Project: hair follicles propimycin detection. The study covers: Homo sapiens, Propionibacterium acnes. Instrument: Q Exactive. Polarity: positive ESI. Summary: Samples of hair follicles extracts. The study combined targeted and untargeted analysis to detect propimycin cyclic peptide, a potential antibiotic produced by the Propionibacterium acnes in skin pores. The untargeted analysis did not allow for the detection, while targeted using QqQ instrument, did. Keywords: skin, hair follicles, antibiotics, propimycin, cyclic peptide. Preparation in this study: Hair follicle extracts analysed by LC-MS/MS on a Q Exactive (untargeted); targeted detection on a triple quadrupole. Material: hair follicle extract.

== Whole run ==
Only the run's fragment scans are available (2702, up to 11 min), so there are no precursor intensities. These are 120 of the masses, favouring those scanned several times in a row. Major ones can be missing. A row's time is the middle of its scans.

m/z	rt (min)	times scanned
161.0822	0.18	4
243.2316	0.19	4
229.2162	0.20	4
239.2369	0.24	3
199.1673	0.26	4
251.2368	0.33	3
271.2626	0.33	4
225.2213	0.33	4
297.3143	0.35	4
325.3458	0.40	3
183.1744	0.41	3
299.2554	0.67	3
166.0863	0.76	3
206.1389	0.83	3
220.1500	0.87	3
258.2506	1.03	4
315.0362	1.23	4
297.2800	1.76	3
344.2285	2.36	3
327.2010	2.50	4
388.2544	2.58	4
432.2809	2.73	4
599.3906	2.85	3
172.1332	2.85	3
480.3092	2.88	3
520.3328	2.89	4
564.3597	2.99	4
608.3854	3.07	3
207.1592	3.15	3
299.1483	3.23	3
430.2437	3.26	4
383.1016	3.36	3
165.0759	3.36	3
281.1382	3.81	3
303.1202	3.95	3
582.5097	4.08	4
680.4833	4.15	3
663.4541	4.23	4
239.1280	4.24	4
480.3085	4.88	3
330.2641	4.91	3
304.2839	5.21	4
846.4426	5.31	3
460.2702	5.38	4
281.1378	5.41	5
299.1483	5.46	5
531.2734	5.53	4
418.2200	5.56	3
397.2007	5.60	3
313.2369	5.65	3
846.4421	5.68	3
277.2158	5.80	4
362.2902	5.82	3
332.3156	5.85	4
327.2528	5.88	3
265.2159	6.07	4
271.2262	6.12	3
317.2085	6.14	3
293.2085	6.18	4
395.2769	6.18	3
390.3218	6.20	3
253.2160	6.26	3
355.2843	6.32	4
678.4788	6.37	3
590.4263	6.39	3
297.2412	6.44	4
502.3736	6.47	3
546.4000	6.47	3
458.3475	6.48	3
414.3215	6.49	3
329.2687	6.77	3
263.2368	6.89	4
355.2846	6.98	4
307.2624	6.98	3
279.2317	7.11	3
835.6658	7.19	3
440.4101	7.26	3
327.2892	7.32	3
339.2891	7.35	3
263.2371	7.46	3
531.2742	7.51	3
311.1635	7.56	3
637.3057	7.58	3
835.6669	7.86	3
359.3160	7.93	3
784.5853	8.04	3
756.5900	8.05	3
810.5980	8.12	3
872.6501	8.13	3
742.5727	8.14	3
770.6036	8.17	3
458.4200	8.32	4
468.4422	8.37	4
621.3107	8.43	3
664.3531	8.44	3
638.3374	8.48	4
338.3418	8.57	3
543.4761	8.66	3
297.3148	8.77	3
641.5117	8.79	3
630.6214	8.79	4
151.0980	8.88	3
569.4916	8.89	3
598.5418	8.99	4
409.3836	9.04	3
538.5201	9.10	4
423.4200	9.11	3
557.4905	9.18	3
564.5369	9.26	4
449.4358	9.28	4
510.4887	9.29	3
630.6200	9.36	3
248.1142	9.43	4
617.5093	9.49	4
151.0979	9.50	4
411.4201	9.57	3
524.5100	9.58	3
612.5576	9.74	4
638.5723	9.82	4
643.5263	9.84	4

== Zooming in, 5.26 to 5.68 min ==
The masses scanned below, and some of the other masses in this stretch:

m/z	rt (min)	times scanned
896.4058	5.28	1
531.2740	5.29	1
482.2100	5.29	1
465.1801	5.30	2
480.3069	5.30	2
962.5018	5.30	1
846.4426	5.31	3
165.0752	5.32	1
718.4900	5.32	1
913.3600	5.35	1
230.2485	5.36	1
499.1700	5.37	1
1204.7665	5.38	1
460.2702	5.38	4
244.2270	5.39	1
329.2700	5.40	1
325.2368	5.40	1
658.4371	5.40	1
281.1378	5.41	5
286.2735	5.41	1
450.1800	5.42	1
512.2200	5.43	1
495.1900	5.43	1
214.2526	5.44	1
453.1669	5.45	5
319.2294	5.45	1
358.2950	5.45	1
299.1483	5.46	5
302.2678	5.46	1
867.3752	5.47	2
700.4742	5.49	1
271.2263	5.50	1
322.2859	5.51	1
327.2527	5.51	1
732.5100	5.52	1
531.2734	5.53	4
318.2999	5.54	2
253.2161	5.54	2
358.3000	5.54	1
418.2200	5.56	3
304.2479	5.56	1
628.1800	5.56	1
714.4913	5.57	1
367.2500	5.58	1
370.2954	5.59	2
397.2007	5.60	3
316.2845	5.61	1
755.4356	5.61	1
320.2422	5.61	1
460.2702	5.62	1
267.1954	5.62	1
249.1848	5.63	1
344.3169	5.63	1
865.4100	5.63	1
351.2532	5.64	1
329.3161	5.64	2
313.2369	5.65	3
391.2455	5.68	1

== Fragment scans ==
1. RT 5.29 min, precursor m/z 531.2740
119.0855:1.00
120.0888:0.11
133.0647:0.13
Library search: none. Ranked ion formulas (unconfirmed): C25H43N2O8S+ 0.09. Fragments with one fitting formula: 119.0855 C9H11+.

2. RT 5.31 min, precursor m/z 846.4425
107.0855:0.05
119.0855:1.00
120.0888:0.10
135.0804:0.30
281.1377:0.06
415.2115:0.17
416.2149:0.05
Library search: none. Formula: undetermined. Fragments with one fitting formula: 119.0855 C9H11+, 107.0855 C8H11+.

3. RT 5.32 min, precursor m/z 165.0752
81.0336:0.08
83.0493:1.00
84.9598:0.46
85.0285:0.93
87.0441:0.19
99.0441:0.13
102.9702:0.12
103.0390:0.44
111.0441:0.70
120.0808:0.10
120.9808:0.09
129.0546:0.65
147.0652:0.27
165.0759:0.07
Level 4: C6H13O5+.
Peak formulas, by exact mass:
  m/z 81.0336 C5H5O+
  m/z 83.0493 C5H7O+
  m/z 85.0285 C4H5O2+
  m/z 87.0441 C4H7O2+ loss of C2H6O3
  m/z 99.0441 C5H7O2+
  m/z 103.0390 C4H7O3+ loss of C2H6O2
  m/z 111.0441 C6H7O2+ loss of 3 H2O
  m/z 129.0546 C6H9O3+ loss of 2 H2O
  m/z 147.0652 C6H11O4+ loss of H2O
  m/z 165.0759 precursor

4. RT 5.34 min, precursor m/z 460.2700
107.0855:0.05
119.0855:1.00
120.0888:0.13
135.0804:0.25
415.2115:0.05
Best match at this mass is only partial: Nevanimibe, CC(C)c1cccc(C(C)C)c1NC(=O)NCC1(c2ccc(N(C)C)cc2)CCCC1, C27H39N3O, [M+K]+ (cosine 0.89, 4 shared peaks). Formula: undetermined. Fragments with one fitting formula: 119.0855 C9H11+.

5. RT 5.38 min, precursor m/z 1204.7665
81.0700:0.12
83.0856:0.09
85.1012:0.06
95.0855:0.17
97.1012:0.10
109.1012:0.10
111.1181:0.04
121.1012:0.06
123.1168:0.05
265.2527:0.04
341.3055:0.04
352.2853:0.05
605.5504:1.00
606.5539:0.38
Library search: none. Formula: undetermined. Fragments with one fitting formula: 109.1012 C8H13+, 97.1012 C7H13+, 95.0855 C7H11+, 85.1012 C6H13+, 83.0856 C6H11+, 81.0700 C6H9+.

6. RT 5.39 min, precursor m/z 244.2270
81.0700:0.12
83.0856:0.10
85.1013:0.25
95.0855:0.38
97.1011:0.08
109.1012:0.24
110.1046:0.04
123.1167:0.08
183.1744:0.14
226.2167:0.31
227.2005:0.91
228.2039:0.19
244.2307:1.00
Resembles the [M+H]+ spectrum of Myristoyl Ethanolamide (CCCCCCCCCCCCCC(=O)NCCO, m/z 272.2584); the precursor differs by -C2H4. (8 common, 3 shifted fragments) That gives C14H29NO2 ([M+H]+). The link is tentative.
Peak formulas, by exact mass:
  m/z 81.0700 C6H9+
  m/z 83.0856 C6H11+ loss of C8H19NO2
  m/z 85.1013 C6H13+ loss of C8H17NO2
  m/z 95.0855 C7H11+
  m/z 97.1011 C7H13+ loss of C7H17NO2
  m/z 109.1012 C8H13+
  m/z 183.1744 C12H23O+ loss of C2H7NO
  m/z 226.2167 C14H28NO+ loss of H2O
  m/z 227.2005 C14H27O2+ loss of NH3

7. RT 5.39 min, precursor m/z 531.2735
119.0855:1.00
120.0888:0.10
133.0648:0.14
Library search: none. Ranked ion formulas (unconfirmed): C25H43N2O8S+ 0.13. Fragments with one fitting formula: 119.0855 C9H11+.

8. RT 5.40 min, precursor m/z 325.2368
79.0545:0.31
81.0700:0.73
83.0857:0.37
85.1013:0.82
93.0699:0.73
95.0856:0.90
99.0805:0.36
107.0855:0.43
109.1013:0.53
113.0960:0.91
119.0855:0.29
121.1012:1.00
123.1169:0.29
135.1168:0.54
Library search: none. Formula: undetermined. Fragments with one fitting formula: 119.0855 C9H11+, 109.1013 C8H13+, 107.0855 C8H11+, 95.0856 C7H11+, 93.0699 C7H9+, 85.1013 C6H13+, 83.0857 C6H11+, 81.0700 C6H9+, 79.0545 C6H7+.

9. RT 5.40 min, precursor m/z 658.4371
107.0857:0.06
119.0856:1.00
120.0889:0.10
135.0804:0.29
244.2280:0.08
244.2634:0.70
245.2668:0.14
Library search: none. Formula: undetermined. Fragments with one fitting formula: 119.0856 C9H11+, 107.0857 C8H11+.

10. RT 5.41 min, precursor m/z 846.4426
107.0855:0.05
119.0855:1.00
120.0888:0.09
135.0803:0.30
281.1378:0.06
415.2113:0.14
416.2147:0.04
Ion formula probably C48H64NO12+. This ion alone may not settle the call.
Peak formulas, by exact mass:
  m/z 107.0855 C8H11+
  m/z 119.0855 C9H11+
  m/z 135.0803 C9H11O+
  m/z 281.1378 C15H21O5+
  m/z 415.2113 C24H31O6+

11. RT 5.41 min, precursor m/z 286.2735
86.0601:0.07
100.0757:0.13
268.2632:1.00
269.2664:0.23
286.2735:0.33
Ion C17H36NO2+, likely [M+H]+ of C17H35NO2; structure open.
Peak formulas, by exact mass:
  m/z 86.0601 C4H8NO+
  m/z 100.0757 C5H10NO+ loss of C12H26O
  m/z 268.2632 C17H34NO+ loss of H2O
  m/z 286.2735 precursor

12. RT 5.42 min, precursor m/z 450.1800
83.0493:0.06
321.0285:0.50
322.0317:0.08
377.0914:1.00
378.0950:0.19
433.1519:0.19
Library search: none. Ranked ion formulas (unconfirmed): C19H32NO9S+ 0.20. Fragments with one fitting formula: 83.0493 C5H7O+.

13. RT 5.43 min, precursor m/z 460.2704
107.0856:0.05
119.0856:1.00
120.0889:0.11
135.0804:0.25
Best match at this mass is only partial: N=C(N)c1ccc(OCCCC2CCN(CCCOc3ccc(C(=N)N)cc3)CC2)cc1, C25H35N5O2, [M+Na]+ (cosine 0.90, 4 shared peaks). Formula: undetermined. Fragments with one fitting formula: 119.0856 C9H11+, 107.0856 C8H11+.

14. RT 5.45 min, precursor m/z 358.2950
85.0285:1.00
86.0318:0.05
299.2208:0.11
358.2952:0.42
Lipid: CAR 13:0 (C20H39NO4, [M+H]+).
Peak formulas, by exact mass:
  m/z 85.0285 C4H5O2+
  m/z 299.2208 C17H31O4+ loss of C3H9N
  m/z 358.2952 precursor

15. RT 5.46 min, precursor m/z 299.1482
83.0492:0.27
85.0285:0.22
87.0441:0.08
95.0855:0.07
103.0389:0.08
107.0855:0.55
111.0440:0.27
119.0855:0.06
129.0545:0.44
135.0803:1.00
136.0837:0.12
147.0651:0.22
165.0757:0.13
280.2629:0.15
Ion C15H23O6+, likely [M+H]+ of C15H22O6; structure open.
Candidates for C15H22O6 [M+H]+, with the chance of each:
  Cc1ccc(C2OCC(O)C(C(O)C(O)CO)O2)cc1C: 9%
  Cc1ccc(C2OC(CO)C(O)C(C(O)CO)O2)cc1C: 8%
  Cc1ccc(C2OCC(O)C(C(O)C(O)CO)O2)c(C)c1: 6%
  something else: 77%
Peak formulas, by exact mass:
  m/z 83.0492 C5H7O+
  m/z 85.0285 C4H5O2+
  m/z 87.0441 C4H7O2+
  m/z 95.0855 C7H11+
  m/z 103.0389 C4H7O3+ loss of C11H16O3
  m/z 107.0855 C8H11+ loss of C7H12O6
  m/z 111.0440 C6H7O2+ loss of C9H16O4
  m/z 119.0855 C9H11+ loss of C6H12O6
  m/z 129.0545 C6H9O3+ loss of C9H14O3
  m/z 135.0803 C9H11O+ loss of C6H12O5
  m/z 147.0651 C6H11O4+ loss of C9H12O2
  m/z 165.0757 C6H13O5+ loss of C9H10O

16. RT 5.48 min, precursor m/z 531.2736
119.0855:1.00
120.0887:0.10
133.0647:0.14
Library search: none. Ranked ion formulas (unconfirmed): C25H43N2O8S+ 0.13. Fragments with one fitting formula: 119.0855 C9H11+.

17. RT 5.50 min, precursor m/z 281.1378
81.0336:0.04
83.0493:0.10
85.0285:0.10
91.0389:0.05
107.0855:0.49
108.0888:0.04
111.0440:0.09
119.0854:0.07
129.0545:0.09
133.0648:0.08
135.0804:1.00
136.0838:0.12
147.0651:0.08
Ion formula C15H21O5+; adduct and structure open.
Candidates for C15H22O6 [M+H-H2O]+, with the chance of each:
  Cc1ccc(C2OC(CO)C(O)C(C(O)CO)O2)cc1C: 9%
  Cc1ccc(C2OCC(O)C(C(O)C(O)CO)O2)c(C)c1: 5%
  something else: 86%
Peak formulas, by exact mass:
  m/z 81.0336 C5H5O+
  m/z 83.0493 C5H7O+ loss of C10H14O4
  m/z 85.0285 C4H5O2+ loss of C11H16O3
  m/z 91.0389 C3H7O3+ loss of C12H14O2
  m/z 107.0855 C8H11+ loss of C7H10O5
  m/z 111.0440 C6H7O2+ loss of C9H14O3
  m/z 119.0854 C9H11+ loss of C6H10O5
  m/z 129.0545 C6H9O3+ loss of C9H12O2
  m/z 133.0648 C9H9O+ loss of C6H12O4
  m/z 135.0804 C9H11O+ loss of C6H10O4
  m/z 147.0651 C6H11O4+ loss of C9H10O

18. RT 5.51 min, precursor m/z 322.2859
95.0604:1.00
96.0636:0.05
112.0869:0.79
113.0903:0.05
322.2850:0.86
Ion C19H36N3O+, likely [M+H]+ of C19H35N3O; structure open. Likely class: Fatty Acyls.
Candidates for C19H35N3O [M+H]+, with the chance of each:
  histamine-C14:0, CCCCCCCCCCCCCC(=O)NCCc1ncc[nH]1: 17%
  something else: 83%
Peak formulas, by exact mass:
  m/z 95.0604 C5H7N2+
  m/z 112.0869 C5H10N3+
  m/z 322.2850 precursor

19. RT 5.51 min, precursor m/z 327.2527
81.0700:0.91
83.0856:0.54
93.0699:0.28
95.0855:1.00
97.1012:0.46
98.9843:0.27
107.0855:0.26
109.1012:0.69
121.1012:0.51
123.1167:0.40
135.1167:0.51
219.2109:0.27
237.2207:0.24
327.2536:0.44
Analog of MG 18:2; mass difference -28.0313, -C2H4. (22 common, 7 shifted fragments) That gives C19H34O4 ([M+H]+). The link is tentative.
Peak formulas, by exact mass:
  m/z 81.0700 C6H9+
  m/z 83.0856 C6H11+
  m/z 93.0699 C7H9+
  m/z 95.0855 C7H11+
  m/z 97.1012 C7H13+
  m/z 107.0855 C8H11+
  m/z 109.1012 C8H13+
  m/z 327.2536 precursor

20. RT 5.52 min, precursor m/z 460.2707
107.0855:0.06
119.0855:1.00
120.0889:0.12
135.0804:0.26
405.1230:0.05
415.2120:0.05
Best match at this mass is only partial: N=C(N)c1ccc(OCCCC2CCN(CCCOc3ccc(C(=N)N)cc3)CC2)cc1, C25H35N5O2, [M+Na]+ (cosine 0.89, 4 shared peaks). Formula: undetermined. Fragments with one fitting formula: 119.0855 C9H11+, 107.0855 C8H11+.

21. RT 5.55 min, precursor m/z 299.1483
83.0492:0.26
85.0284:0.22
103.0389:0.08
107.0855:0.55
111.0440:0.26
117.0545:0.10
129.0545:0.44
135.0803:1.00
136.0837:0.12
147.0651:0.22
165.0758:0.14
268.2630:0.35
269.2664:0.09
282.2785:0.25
Ion C15H23O6+, likely [M+H]+ of C15H22O6; structure open. A better scan would help confirm this.
Candidates for C15H22O6 [M+H]+, with the chance of each:
  Cc1ccc(C2OCC(O)C(C(O)C(O)CO)O2)cc1C: 14%
  Cc1ccc(C2OC(CO)C(O)C(C(O)CO)O2)cc1C: 7%
  Cc1ccc(C2OCC(O)C(C(O)C(O)CO)O2)c(C)c1: 5%
  something else: 74%
Peak formulas, by exact mass:
  m/z 83.0492 C5H7O+
  m/z 85.0284 C4H5O2+
  m/z 103.0389 C4H7O3+ loss of C11H16O3
  m/z 107.0855 C8H11+ loss of C7H12O6
  m/z 111.0440 C6H7O2+ loss of C9H16O4
  m/z 117.0545 C5H9O3+ loss of C10H14O3
  m/z 129.0545 C6H9O3+ loss of C9H14O3
  m/z 135.0803 C9H11O+ loss of C6H12O5
  m/z 147.0651 C6H11O4+ loss of C9H12O2
  m/z 165.0758 C6H13O5+ loss of C9H10O

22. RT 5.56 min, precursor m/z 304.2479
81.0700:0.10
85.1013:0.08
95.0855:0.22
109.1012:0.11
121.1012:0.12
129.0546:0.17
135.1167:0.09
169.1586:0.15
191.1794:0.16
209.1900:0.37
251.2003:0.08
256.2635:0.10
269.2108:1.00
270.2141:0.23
Ion formula probably C16H34NO4+.
Peak formulas, by exact mass:
  m/z 81.0700 C6H9+
  m/z 85.1013 C6H13+
  m/z 95.0855 C7H11+
  m/z 109.1012 C8H13+
  m/z 129.0546 C6H9O3+
  m/z 169.1586 C11H21O+ loss of C5H13NO3
  m/z 191.1794 C14H23+
  m/z 209.1900 C14H25O+
  m/z 251.2003 C16H27O2+ loss of 2 H2O + NH3
  m/z 269.2108 C16H29O3+ loss of H2O + NH3

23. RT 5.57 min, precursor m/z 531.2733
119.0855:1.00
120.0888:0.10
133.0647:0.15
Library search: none. Ranked ion formulas (unconfirmed): C29H40KN4O3+ 0.75; C25H43N2O8S+ 0.08. If right, neutral C29H40N4O3, [M+K]+. Under C29H40KN4O3+: peaks explained: 133.0647 C9H9O+, 119.0855 C9H11+.

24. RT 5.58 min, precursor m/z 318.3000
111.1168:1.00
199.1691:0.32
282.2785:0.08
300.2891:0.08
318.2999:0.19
Ion C18H40NO3+, likely [M+NH4]+ of C18H36O3; structure open.
Peak formulas, by exact mass:
  m/z 111.1168 C8H15+
  m/z 282.2785 C18H36NO+ loss of 2 H2O
  m/z 300.2891 C18H38NO2+ loss of H2O
  m/z 318.2999 precursor

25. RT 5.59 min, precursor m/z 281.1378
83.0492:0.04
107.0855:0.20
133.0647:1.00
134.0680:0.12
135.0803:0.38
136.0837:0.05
Ion formula C15H21O5+; adduct and structure open.
Peak formulas, by exact mass:
  m/z 83.0492 C5H7O+ loss of C10H14O4
  m/z 107.0855 C8H11+ loss of C7H10O5
  m/z 133.0647 C9H9O+ loss of C6H12O4
  m/z 135.0803 C9H11O+ loss of C6H10O4

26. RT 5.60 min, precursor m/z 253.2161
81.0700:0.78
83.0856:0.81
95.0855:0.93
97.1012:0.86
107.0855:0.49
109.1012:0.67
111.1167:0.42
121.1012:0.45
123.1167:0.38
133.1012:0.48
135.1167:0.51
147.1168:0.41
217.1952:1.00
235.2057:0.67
Ion formula C16H29O2+; adduct and structure open. Likely class: Fatty Acyls.
Peak formulas, by exact mass:
  m/z 81.0700 C6H9+ loss of C10H20O2
  m/z 83.0856 C6H11+ loss of C10H18O2
  m/z 95.0855 C7H11+ loss of C9H18O2
  m/z 97.1012 C7H13+ loss of C9H16O2
  m/z 107.0855 C8H11+ loss of C8H18O2
  m/z 109.1012 C8H13+ loss of C8H16O2
  m/z 111.1167 C8H15+ loss of C8H14O2
  m/z 133.1012 C10H13+
  m/z 217.1952 C16H25+ loss of 2 H2O
  m/z 235.2057 C16H27O+ loss of H2O

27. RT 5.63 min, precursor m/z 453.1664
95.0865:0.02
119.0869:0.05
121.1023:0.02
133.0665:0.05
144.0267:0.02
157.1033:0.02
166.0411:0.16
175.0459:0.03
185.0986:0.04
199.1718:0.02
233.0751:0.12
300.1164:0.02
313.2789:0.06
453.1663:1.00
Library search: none. Formula: undetermined.

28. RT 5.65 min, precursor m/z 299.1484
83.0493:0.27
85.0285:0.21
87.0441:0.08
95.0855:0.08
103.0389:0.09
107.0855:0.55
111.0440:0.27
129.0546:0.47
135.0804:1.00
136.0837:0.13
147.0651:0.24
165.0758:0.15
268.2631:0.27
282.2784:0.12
Ion C15H23O6+, likely [M+H]+ of C15H22O6; structure open.
Candidates for C15H22O6 [M+H]+, with the chance of each:
  Cc1ccc(C2OCC(O)C(C(O)C(O)CO)O2)cc1C: 9%
  Cc1ccc(C2OC(CO)C(O)C(C(O)CO)O2)cc1C: 8%
  Cc1ccc(C2OCC(O)C(C(O)C(O)CO)O2)c(C)c1: 6%
  something else: 77%
Peak formulas, by exact mass:
  m/z 83.0493 C5H7O+
  m/z 85.0285 C4H5O2+
  m/z 87.0441 C4H7O2+
  m/z 95.0855 C7H11+
  m/z 103.0389 C4H7O3+ loss of C11H16O3
  m/z 107.0855 C8H11+ loss of C7H12O6
  m/z 111.0440 C6H7O2+ loss of C9H16O4
  m/z 129.0546 C6H9O3+ loss of C9H14O3
  m/z 135.0804 C9H11O+ loss of C6H12O5
  m/z 147.0651 C6H11O4+ loss of C9H12O2
  m/z 165.0758 C6H13O5+ loss of C9H10O

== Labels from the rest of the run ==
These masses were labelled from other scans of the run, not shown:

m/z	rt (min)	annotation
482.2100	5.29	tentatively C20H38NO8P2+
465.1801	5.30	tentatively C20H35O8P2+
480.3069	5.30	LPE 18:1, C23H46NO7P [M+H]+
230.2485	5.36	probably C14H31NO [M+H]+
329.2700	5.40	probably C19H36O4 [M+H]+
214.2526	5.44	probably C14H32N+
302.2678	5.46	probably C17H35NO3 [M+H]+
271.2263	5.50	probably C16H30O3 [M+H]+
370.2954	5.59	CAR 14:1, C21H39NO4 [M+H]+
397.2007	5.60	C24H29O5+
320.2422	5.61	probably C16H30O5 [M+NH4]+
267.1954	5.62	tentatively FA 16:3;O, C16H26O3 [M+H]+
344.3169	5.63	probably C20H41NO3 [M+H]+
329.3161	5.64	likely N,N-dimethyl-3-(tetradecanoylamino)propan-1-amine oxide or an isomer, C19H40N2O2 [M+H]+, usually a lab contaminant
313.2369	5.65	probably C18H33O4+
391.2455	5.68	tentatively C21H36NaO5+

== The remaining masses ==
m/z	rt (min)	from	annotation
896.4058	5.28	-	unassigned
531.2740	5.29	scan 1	unassigned
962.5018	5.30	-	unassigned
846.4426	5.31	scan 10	tentatively C48H64NO12+
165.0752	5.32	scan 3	C6H13O5+
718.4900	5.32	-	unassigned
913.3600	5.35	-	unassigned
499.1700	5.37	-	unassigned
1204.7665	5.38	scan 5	unassigned
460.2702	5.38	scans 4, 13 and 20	unassigned
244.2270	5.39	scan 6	probably C14H29NO2 [M+H]+
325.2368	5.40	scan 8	unassigned
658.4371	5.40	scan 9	unassigned
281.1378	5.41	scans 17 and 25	C15H21O5+
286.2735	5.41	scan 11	probably C17H35NO2 [M+H]+
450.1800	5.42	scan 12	unassigned
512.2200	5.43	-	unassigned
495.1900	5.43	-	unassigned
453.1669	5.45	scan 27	unassigned
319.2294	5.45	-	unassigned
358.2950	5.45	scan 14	CAR 13:0, C20H39NO4 [M+H]+
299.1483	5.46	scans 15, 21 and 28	probably C15H22O6 [M+H]+
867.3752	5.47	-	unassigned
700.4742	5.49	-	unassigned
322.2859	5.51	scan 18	probably C19H35N3O [M+H]+
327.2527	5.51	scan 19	probably C19H34O4 [M+H]+
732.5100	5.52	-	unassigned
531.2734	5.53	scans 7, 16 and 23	unassigned
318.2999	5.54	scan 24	probably C18H36O3 [M+NH4]+
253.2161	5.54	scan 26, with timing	probably [M+H-H2O]+ of the molecule that gives 271.2263 (C16H30O3)
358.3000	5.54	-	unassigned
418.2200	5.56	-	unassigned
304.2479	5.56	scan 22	tentatively C16H34NO4+
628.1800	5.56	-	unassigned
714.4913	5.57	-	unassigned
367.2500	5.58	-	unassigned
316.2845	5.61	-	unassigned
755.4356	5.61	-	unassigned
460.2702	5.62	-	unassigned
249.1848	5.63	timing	probably [M+H-H2O]+ of the molecule that gives 267.1954 (tentatively FA 16:3;O)
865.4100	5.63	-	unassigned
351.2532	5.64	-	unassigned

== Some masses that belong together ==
- At 5.50 min, 2 masses probably come from one molecule, C16H30O3: 271.2263 [M+H]+ and 253.2161 [M+H-H2O]+.
- At 5.62 min, 2 masses probably come from one molecule, tentatively FA 16:3;O (C16H26O3): 267.1954 [M+H]+ and 249.1848 [M+H-H2O]+.